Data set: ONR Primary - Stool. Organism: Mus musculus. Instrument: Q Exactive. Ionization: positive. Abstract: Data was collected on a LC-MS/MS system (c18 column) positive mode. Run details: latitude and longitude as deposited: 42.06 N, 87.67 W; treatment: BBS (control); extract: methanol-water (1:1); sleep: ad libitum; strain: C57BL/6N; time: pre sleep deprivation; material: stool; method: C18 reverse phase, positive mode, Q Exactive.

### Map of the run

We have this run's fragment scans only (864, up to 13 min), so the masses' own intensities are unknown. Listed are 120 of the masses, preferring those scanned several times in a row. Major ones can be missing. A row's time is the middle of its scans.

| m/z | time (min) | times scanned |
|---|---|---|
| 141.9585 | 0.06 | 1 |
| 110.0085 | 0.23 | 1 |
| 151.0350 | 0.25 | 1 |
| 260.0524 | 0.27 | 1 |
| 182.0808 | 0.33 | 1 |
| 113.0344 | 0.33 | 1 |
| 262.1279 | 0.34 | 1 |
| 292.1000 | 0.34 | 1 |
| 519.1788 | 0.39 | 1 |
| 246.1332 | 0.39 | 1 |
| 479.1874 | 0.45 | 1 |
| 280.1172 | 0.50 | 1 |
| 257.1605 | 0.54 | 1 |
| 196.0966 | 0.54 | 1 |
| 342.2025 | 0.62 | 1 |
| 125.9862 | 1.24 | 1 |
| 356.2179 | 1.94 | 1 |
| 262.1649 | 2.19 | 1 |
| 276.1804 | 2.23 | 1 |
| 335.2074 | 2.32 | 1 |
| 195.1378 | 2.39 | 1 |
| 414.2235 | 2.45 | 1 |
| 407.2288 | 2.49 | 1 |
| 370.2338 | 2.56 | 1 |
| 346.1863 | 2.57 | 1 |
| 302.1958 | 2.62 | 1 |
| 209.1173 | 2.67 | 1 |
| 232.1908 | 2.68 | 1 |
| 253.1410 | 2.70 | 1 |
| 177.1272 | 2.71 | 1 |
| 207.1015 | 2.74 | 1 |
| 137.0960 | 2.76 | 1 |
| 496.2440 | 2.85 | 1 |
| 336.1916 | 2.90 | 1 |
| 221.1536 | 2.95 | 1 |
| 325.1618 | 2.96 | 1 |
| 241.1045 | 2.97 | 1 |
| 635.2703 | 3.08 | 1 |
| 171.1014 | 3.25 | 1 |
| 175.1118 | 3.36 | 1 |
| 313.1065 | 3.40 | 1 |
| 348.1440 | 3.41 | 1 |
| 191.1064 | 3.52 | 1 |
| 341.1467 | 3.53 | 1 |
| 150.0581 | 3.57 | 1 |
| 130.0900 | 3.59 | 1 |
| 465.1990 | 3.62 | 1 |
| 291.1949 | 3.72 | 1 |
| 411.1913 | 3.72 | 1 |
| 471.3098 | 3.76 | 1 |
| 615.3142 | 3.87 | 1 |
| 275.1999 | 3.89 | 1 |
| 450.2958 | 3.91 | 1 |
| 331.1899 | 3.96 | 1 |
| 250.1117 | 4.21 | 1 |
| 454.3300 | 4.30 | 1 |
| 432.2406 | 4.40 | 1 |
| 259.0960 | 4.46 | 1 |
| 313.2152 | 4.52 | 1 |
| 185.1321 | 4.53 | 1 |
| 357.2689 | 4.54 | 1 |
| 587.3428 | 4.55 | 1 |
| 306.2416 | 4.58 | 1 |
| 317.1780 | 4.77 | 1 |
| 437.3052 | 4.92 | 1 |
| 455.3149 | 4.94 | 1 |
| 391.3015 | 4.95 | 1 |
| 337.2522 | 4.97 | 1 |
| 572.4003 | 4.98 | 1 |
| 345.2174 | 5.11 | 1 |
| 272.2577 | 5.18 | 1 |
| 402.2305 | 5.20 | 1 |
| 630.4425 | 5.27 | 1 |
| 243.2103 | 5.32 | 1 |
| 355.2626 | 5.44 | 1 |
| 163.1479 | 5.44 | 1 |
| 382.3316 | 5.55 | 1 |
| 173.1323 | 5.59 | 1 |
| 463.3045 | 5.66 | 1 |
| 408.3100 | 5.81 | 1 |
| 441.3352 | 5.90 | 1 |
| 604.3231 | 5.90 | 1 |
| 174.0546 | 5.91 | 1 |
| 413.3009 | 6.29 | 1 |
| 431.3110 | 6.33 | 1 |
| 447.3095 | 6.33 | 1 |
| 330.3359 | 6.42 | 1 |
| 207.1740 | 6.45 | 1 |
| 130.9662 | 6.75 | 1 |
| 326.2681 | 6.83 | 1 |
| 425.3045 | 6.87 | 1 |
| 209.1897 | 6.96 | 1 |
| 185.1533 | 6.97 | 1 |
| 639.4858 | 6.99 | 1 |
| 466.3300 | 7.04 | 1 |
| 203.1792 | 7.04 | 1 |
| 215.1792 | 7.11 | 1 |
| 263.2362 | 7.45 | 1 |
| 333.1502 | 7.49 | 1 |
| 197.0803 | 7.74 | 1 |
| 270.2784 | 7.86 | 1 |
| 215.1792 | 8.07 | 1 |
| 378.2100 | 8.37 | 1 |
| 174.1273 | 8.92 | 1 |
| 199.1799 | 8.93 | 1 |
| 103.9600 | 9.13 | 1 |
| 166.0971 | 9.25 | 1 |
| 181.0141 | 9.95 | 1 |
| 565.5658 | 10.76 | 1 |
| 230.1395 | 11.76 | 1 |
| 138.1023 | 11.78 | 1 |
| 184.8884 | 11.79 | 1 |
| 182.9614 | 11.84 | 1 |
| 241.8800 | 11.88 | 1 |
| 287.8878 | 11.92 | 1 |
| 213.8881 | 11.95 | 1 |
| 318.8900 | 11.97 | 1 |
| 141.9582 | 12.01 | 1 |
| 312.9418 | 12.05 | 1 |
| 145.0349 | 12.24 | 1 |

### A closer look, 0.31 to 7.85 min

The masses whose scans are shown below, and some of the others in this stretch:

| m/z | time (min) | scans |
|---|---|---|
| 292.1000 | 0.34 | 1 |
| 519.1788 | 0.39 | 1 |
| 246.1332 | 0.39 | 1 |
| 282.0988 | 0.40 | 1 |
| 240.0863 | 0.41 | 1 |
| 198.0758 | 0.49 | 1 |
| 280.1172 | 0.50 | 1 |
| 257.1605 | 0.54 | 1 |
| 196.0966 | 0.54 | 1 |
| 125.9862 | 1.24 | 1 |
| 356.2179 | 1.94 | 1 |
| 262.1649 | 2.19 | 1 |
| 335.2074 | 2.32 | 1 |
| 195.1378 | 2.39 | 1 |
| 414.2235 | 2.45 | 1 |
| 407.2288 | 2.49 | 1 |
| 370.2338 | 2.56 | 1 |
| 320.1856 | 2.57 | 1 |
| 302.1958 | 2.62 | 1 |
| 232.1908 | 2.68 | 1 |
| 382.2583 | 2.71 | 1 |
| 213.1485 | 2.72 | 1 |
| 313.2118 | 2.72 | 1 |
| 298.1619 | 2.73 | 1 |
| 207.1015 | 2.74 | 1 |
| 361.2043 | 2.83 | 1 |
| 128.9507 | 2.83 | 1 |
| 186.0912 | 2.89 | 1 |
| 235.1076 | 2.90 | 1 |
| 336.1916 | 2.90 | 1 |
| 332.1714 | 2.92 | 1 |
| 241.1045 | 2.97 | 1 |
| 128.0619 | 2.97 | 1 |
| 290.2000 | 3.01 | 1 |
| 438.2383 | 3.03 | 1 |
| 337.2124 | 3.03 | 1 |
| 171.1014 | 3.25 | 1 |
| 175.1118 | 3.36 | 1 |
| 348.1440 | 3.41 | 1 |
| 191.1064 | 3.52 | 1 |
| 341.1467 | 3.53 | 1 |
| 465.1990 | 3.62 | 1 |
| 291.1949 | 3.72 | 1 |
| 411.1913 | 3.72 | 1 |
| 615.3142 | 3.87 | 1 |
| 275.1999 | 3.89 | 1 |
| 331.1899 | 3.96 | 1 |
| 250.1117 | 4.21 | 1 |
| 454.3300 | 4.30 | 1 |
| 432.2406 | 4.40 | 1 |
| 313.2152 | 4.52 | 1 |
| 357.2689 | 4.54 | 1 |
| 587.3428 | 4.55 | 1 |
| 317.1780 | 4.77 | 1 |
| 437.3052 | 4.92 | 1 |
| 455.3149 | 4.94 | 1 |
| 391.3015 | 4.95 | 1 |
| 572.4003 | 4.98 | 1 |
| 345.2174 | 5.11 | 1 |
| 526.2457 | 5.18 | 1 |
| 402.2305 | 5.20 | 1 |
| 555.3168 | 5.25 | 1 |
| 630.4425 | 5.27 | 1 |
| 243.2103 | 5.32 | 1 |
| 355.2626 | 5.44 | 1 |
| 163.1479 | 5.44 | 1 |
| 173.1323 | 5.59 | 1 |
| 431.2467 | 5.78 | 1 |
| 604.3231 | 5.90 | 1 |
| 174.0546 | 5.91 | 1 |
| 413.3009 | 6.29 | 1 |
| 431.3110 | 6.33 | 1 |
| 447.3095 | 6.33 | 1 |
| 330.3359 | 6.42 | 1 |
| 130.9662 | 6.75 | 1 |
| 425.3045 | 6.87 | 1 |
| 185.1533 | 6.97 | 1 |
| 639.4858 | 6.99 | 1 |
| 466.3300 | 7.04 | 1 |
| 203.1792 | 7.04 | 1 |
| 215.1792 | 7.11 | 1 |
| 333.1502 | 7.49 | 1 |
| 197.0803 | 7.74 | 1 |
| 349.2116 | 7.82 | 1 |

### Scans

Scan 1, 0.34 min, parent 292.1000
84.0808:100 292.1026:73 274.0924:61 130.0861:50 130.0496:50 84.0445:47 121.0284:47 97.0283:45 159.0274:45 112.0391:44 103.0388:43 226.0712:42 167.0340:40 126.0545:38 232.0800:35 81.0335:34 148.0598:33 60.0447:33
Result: Precursor loses C2H4O2 to 232.0800. Fragments with one fitting formula: 130.0861 C6H12NO2+, 130.0496 C5H8NO3+, 97.0283 C5H5O2+, 84.0808 C5H10N+, 84.0445 C4H6NO+. Often a marker: 84.0808 (lysine or pipecolate immonium), 84.0445 (glutamate or glutamine fragment); isomers are possible. No confident formula. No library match.

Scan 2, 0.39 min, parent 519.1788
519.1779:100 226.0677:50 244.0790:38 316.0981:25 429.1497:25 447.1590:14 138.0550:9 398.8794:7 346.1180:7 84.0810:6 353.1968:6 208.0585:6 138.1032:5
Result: Likely (NAG)(NAM)-None, CC(=O)NC1C(OC2C(CO)OC(O)C(NC(C)=O)C2OC(C)C(=O)O)OC(CO)C(O)C1O (C19H32N2O13, [M+Na]+). (p = 0.72). Class: Organooxygen compounds.
Possible structures for C19H32N2O13 [M+Na]+ (probability):
(NAG)(NAM)-None, CC(=O)NC1C(OC2C(CO)OC(O)C(NC(C)=O)C2OC(C)C(=O)O)OC(CO)C(O)C1O 0.72
CC(=O)NC(C=O)C(OC(C)C(=O)O)C(OC1OC(CO)C(O)C(O)C1NC(C)=O)C(O)CO 0.10
beta-MurNAc-(1->4)-GlcpNAc, CC(=O)NC1C(O)OC(CO)C(OC2OC(CO)C(O)C(OC(C)C(=O)O)C2NC(C)=O)C1O 0.03
other 0.15

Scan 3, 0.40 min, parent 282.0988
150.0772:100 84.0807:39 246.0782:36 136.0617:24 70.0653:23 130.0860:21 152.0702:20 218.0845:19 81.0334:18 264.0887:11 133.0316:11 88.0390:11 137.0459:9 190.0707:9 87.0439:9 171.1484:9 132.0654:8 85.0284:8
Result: Precursor loses H2O to 264.0887, 2 H2O to 246.0782. Fragments with one fitting formula: 150.0772 C6H8N5+, 136.0617 C5H6N5+, 130.0860 C6H12NO2+, 84.0807 C5H10N+, 70.0653 C4H8N+. Often a marker: 136.0617 (protonated adenine), 84.0807 (lysine or pipecolate immonium), 70.0653 (proline immonium); isomers are possible. Formula candidates: C14H12N5O2+, score 0.10. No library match.

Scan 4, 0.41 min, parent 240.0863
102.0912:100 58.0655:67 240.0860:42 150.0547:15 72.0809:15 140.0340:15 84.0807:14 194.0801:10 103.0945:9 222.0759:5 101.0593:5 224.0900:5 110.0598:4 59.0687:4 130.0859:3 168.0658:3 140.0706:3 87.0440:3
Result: Precursor loses CH2O2 to 194.0801. Fragment formulas: 194.0801 C10H12NO3+, 150.0547 C8H8NO2+, 140.0340 C6H6NO3+, 84.0807 C5H10N+, 72.0809 C4H10N+, 58.0655 C3H8N+. Likely formula C11H13NO5 ([M+H]+, ion C11H14NO5+). (p = 0.84)

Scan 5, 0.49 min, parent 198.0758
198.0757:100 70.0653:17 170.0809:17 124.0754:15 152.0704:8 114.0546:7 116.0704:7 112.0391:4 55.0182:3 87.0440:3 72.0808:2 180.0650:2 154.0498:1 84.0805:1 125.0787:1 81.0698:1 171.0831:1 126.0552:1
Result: Precursor loses CO to 170.0809, CH2O2 to 152.0704, C2H2O3 to 124.0754. Likely Succinyl-L-proline, O=C(O)CCC(=O)N1CCCC1C(=O)O (C9H13NO5, [M+H-H2O]+). (p = 0.79).
Possible structures for C9H13NO5 [M+H-H2O]+ (probability):
Succinyl-L-proline, O=C(O)CCC(=O)N1CCCC1C(=O)O 0.79
other 0.21

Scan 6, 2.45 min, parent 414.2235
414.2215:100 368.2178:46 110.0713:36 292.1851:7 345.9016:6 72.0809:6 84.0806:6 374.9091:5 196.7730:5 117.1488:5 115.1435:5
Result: Precursor loses CH2O2 to 368.2178. Fragments with one fitting formula: 110.0713 C5H8N3+, 84.0806 C5H10N+, 72.0809 C4H10N+. Often a marker: 110.0713 (histidine immonium); isomers are possible. Formula candidates: C19H32N3O7+, score 0.58; C20H36N3O2S2+, score 0.28. The first would be C19H31N3O7 as [M+H]+. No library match.

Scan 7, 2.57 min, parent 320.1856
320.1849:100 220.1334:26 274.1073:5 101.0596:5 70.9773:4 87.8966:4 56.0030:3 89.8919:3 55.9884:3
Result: Ion formula probably C18H26NO4+. This scan alone may not settle the call. (p = 0.74).
Possible structures for C18H25NO4 [M+H]+ (probability):
CC(C)(C)OC(=O)N1CCCCC1C12CC=CCC1=CC(=O)O2 0.05
CC(C)(C)OC(=O)N1CCCCC1C12CCC=CC1=CC(=O)O2 0.05
Cc1ccc2c(c1CC1CCCN1C(=O)OC(C)(C)C)OCO2 0.04
other 0.86

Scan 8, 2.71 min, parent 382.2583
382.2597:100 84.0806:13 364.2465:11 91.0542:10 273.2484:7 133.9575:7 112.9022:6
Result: Ion formula probably C21H36NO5+. (p = 0.77).
Possible structures for C21H35NO5 [M+H]+ (probability):
COC1CC2C(CC1=O)C(O)CC1C3CC(OC)C(OC)CC3CN(C)C21 (in silico) 0.04
OCC1NC(CCCCCCCCCc2ccc(O)cc2)C(O)C(O)C1O 0.04
COC1CC2C(CCC3(O)C4CC(OC)C(OC)CC4CN(C)C23)CC1=O (in silico) 0.03
other 0.89

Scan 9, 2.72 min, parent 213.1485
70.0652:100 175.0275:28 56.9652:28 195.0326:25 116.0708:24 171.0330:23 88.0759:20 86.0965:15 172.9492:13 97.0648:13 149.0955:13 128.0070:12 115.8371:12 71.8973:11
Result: Fragments with one fitting formula: 97.0648 C6H9O+. No confident formula. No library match.

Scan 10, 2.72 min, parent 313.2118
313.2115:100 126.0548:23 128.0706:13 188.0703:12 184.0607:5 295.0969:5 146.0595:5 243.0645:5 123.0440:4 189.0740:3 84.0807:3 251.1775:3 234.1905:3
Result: Ion formula probably C16H29N2O4+. (p = 0.50)

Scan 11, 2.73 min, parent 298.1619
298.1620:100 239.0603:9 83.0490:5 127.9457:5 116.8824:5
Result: Ion formula probably C13H25NNaO5+. This ion alone may not settle the call.

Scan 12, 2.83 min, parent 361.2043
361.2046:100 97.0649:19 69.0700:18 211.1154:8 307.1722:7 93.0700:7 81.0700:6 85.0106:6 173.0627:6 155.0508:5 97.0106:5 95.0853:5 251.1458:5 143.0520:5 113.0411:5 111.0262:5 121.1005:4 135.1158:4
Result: Precursor loses 3 H2O to 307.1722. Ion formula probably C17H30NO7+. The selected precursor is its M+1 isotope peak. (p = 0.56)

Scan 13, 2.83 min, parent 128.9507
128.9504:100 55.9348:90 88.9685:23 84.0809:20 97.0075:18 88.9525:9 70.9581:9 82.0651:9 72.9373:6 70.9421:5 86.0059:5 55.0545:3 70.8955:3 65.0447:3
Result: Likely inorganic or metal-containing ion. (p = 0.80)

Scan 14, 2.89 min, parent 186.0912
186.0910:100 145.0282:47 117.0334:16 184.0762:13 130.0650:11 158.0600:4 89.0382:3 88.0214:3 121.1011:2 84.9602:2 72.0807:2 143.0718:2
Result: Ion formula C12H12NO+; adduct and structure open. This scan alone may not settle the call.

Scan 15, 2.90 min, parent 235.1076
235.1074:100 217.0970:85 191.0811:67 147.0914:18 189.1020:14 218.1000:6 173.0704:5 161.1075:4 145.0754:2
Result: Precursor loses H2O to 217.0970, CH2O2 to 189.1020. Assigned ions: 217.0970 C12H13N2O2+, 191.0811 C10H11N2O2+. Tentatively 4-(2-hydroxyethyl)-6,7-dimethyl-1H-quinoxaline-2,3-dione, Cc1cc2[nH]c(=O)c(=O)n(CCO)c2cc1C (C12H14N2O3, [M+H]+). (p = 0.56).
Possible structures for C12H14N2O3 [M+H]+ (probability):
4-(2-hydroxyethyl)-6,7-dimethyl-1H-quinoxaline-2,3-dione, Cc1cc2[nH]c(=O)c(=O)n(CCO)c2cc1C 0.56
other 0.44

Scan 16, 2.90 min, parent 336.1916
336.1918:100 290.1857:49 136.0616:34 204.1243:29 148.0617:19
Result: Precursor loses CH2O2 to 290.1857. Ion formula C17H26N3O4+; adduct and structure open. This scan alone may not settle the call.

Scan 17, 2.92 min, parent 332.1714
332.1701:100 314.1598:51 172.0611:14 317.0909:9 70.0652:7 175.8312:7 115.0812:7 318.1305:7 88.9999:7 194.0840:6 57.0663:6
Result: Fragments with one fitting formula: 70.0652 C4H8N+. No confident formula. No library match.

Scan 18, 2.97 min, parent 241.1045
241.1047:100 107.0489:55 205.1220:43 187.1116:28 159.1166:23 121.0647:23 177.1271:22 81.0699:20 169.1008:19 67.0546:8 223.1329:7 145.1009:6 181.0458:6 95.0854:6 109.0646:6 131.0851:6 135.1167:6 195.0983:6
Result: Precursor loses CH2O2 to 195.0983. Ion formula probably C10H18NaO5+. This ion alone may not settle the call.

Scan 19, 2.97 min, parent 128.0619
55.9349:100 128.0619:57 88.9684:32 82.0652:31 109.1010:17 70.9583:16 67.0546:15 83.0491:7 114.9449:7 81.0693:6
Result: Likely inorganic or metal-containing ion. This scan alone may not settle the call. (p = 0.77)

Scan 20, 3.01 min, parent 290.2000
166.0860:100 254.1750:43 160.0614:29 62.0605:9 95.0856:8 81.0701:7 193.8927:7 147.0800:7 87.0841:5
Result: Fragments with one fitting formula: 95.0856 C7H11+, 81.0701 C6H9+, 62.0605 C2H8NO+. No confident formula. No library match.

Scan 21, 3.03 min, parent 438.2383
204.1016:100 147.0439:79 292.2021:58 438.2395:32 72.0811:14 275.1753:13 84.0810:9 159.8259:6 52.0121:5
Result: Fragments: 292.2021 C16H26N3O2+, 275.1753 C16H23N2O2+, 204.1016 C12H14NO2+, 147.0439 C9H7O2+, 84.0810 C5H10N+, 72.0811 C4H10N+. Tentatively Dicoumaroyl Spermidine, O=C(C=Cc1ccc(O)cc1)NCCCCNCCCNC(=O)C=Cc1ccc(O)cc1 (C25H31N3O4, [M+H]+). (p = 0.51).
Possible structures for C25H31N3O4 [M+H]+ (probability):
Dicoumaroyl Spermidine, O=C(C=Cc1ccc(O)cc1)NCCCCNCCCNC(=O)C=Cc1ccc(O)cc1 0.51
O=C1CC(c2ccc(O)cc2)NCCCN(C(=O)C=Cc2ccc(O)cc2)CCCCN1 0.09
O=C1CC(c2ccc(O)cc2)NCCCCN(C(=O)C=Cc2ccc(O)cc2)CCCN1 (in silico) 0.03
other 0.37

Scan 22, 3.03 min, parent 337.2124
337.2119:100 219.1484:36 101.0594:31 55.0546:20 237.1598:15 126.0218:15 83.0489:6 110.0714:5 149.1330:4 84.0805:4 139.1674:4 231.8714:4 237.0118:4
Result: Ion formula probably C18H29N2O4+. This scan alone may not settle the call. (p = 0.71)

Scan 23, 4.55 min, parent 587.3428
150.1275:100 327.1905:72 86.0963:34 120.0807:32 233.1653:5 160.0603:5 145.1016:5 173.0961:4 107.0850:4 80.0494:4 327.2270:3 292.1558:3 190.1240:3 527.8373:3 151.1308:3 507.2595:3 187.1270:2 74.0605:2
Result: Likely formula C31H46N4O7 ([M+H]+, ion C31H47N4O7+). (p = 0.82)

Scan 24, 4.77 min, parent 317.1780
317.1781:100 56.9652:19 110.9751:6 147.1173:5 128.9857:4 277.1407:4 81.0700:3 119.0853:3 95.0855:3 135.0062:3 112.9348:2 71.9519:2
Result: Ion formula probably C19H26ClN2+. This ion alone may not settle the call.

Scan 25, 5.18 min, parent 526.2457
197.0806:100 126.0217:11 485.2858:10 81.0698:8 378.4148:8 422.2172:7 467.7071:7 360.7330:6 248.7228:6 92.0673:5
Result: Likely formula C26H39NO8S ([M+H]+, ion C26H40NO8S+). (p = 0.78).
Possible structures for C26H39NO8S [M+H]+ (probability):
COc1c(O)c(C)c(CC=C(C)CCC=C(C)CCC=C(C)C(=O)NCCS(=O)(=O)O)c(O)c1OC (in silico) 0.20
other 0.80

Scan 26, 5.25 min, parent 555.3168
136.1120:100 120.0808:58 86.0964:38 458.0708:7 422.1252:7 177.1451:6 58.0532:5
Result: Ion formula probably C30H43N4O6+. (p = 0.59)

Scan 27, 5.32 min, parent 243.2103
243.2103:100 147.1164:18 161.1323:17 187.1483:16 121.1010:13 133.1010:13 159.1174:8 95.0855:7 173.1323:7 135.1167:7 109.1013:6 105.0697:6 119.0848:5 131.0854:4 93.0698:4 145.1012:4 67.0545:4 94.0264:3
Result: Precursor loses C4H8 to 187.1483. Fragments with one fitting formula: 161.1323 C12H17+, 147.1164 C11H15+, 133.1010 C10H13+, 121.1010 C9H13+, 95.0855 C7H11+. No confident formula. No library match.

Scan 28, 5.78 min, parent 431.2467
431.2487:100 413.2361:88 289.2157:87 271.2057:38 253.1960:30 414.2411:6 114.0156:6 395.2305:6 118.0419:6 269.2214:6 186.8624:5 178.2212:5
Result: Precursor loses H2O to 413.2361. Formula candidates: C23H35N4O2S+, score 0.16. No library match.

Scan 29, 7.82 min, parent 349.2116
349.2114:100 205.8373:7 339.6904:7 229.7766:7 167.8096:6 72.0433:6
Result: Ion formula probably C19H29N2O4+.

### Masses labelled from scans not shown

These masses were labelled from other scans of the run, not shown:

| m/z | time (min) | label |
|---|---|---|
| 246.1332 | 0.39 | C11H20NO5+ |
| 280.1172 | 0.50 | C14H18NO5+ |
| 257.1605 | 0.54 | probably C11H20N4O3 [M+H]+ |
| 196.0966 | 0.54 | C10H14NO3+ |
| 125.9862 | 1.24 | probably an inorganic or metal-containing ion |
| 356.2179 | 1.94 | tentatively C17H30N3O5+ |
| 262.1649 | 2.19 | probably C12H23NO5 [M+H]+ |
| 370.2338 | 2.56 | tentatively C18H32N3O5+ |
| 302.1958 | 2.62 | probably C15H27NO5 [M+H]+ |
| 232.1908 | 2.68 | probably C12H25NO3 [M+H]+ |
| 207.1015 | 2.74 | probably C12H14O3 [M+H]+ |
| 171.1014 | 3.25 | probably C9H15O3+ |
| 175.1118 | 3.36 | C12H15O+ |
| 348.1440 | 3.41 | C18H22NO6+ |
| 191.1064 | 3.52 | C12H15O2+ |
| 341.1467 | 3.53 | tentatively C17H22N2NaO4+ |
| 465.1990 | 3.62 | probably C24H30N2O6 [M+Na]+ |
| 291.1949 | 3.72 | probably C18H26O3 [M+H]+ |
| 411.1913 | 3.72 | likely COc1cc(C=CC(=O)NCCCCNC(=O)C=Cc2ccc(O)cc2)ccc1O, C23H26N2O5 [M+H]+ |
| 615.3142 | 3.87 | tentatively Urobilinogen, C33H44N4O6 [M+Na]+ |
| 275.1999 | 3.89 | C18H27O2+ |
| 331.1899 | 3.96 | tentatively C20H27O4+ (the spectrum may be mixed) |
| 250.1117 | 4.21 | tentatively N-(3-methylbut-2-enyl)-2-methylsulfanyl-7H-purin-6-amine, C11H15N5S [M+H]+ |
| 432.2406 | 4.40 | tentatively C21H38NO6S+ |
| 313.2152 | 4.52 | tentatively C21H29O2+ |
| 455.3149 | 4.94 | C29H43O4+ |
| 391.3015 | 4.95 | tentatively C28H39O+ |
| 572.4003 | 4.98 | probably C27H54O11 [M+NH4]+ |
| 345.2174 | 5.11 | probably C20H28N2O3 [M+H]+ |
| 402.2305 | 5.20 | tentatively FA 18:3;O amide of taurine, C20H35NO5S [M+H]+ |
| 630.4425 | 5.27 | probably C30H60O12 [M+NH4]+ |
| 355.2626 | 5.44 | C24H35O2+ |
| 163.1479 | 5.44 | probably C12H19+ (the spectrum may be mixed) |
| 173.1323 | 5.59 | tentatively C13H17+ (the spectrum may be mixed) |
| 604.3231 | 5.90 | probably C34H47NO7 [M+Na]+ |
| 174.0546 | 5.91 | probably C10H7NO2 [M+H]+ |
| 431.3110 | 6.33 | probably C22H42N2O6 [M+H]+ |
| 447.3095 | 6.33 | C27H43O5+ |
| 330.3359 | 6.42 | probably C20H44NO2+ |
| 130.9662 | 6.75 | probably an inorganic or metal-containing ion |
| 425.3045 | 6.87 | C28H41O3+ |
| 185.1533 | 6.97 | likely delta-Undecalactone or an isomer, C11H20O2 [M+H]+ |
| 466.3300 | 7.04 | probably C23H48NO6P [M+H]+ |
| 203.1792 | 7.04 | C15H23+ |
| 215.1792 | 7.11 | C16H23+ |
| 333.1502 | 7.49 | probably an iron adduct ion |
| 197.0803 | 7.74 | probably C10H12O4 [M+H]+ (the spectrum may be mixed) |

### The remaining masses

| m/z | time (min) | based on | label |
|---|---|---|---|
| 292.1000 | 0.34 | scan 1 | unknown |
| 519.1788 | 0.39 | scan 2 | likely (NAG)(NAM)-None, C19H32N2O13 [M+Na]+ |
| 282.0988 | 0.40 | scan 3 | unknown |
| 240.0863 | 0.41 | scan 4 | probably C11H13NO5 [M+H]+ |
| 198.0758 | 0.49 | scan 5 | likely Succinyl-L-proline, C9H13NO5 [M+H-H2O]+ |
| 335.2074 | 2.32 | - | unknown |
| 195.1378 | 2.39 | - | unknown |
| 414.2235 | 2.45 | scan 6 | unknown |
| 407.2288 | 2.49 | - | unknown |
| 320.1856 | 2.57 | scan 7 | tentatively C18H26NO4+ |
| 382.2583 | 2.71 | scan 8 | tentatively C21H36NO5+ |
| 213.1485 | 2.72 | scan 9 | unknown |
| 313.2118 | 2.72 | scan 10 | tentatively C16H29N2O4+ |
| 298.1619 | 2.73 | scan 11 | tentatively C13H25NNaO5+ |
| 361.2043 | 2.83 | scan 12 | perhaps an isotope peak of C17H30NO7+ |
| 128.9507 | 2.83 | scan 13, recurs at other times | probably an inorganic or metal-containing ion (perhaps background, or a peak's tail) |
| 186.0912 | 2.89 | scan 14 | probably C12H12NO+ |
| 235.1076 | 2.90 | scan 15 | tentatively 4-(2-hydroxyethyl)-6,7-dimethyl-1H-quinoxaline-2,3-dione, C12H14N2O3 [M+H]+ |
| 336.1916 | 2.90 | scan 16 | probably C17H26N3O4+ |
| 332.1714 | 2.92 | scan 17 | unknown |
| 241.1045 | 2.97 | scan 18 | tentatively C10H18NaO5+ |
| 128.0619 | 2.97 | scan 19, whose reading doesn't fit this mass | unknown |
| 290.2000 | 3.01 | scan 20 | unknown |
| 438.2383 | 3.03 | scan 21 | tentatively Dicoumaroyl Spermidine, C25H31N3O4 [M+H]+ |
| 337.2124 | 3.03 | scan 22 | tentatively C18H29N2O4+ |
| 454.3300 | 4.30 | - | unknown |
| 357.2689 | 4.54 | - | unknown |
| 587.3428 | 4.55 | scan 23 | probably C31H46N4O7 [M+H]+ |
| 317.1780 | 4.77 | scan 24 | tentatively C19H26ClN2+ |
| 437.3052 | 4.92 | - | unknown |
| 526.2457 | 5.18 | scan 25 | probably C26H39NO8S [M+H]+ |
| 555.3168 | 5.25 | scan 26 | tentatively C30H43N4O6+ |
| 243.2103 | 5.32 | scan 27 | unknown |
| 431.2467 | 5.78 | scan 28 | unknown |
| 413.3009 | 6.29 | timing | probably [M+H-H2O]+ of the molecule that gives 431.3110 (C22H42N2O6) |
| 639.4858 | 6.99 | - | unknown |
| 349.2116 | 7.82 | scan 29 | tentatively C19H29N2O4+ |

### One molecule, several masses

- At 6.33 min, 2 masses probably come from one molecule, C22H42N2O6: 431.3110 [M+H]+ and 413.3009 [M+H-H2O]+.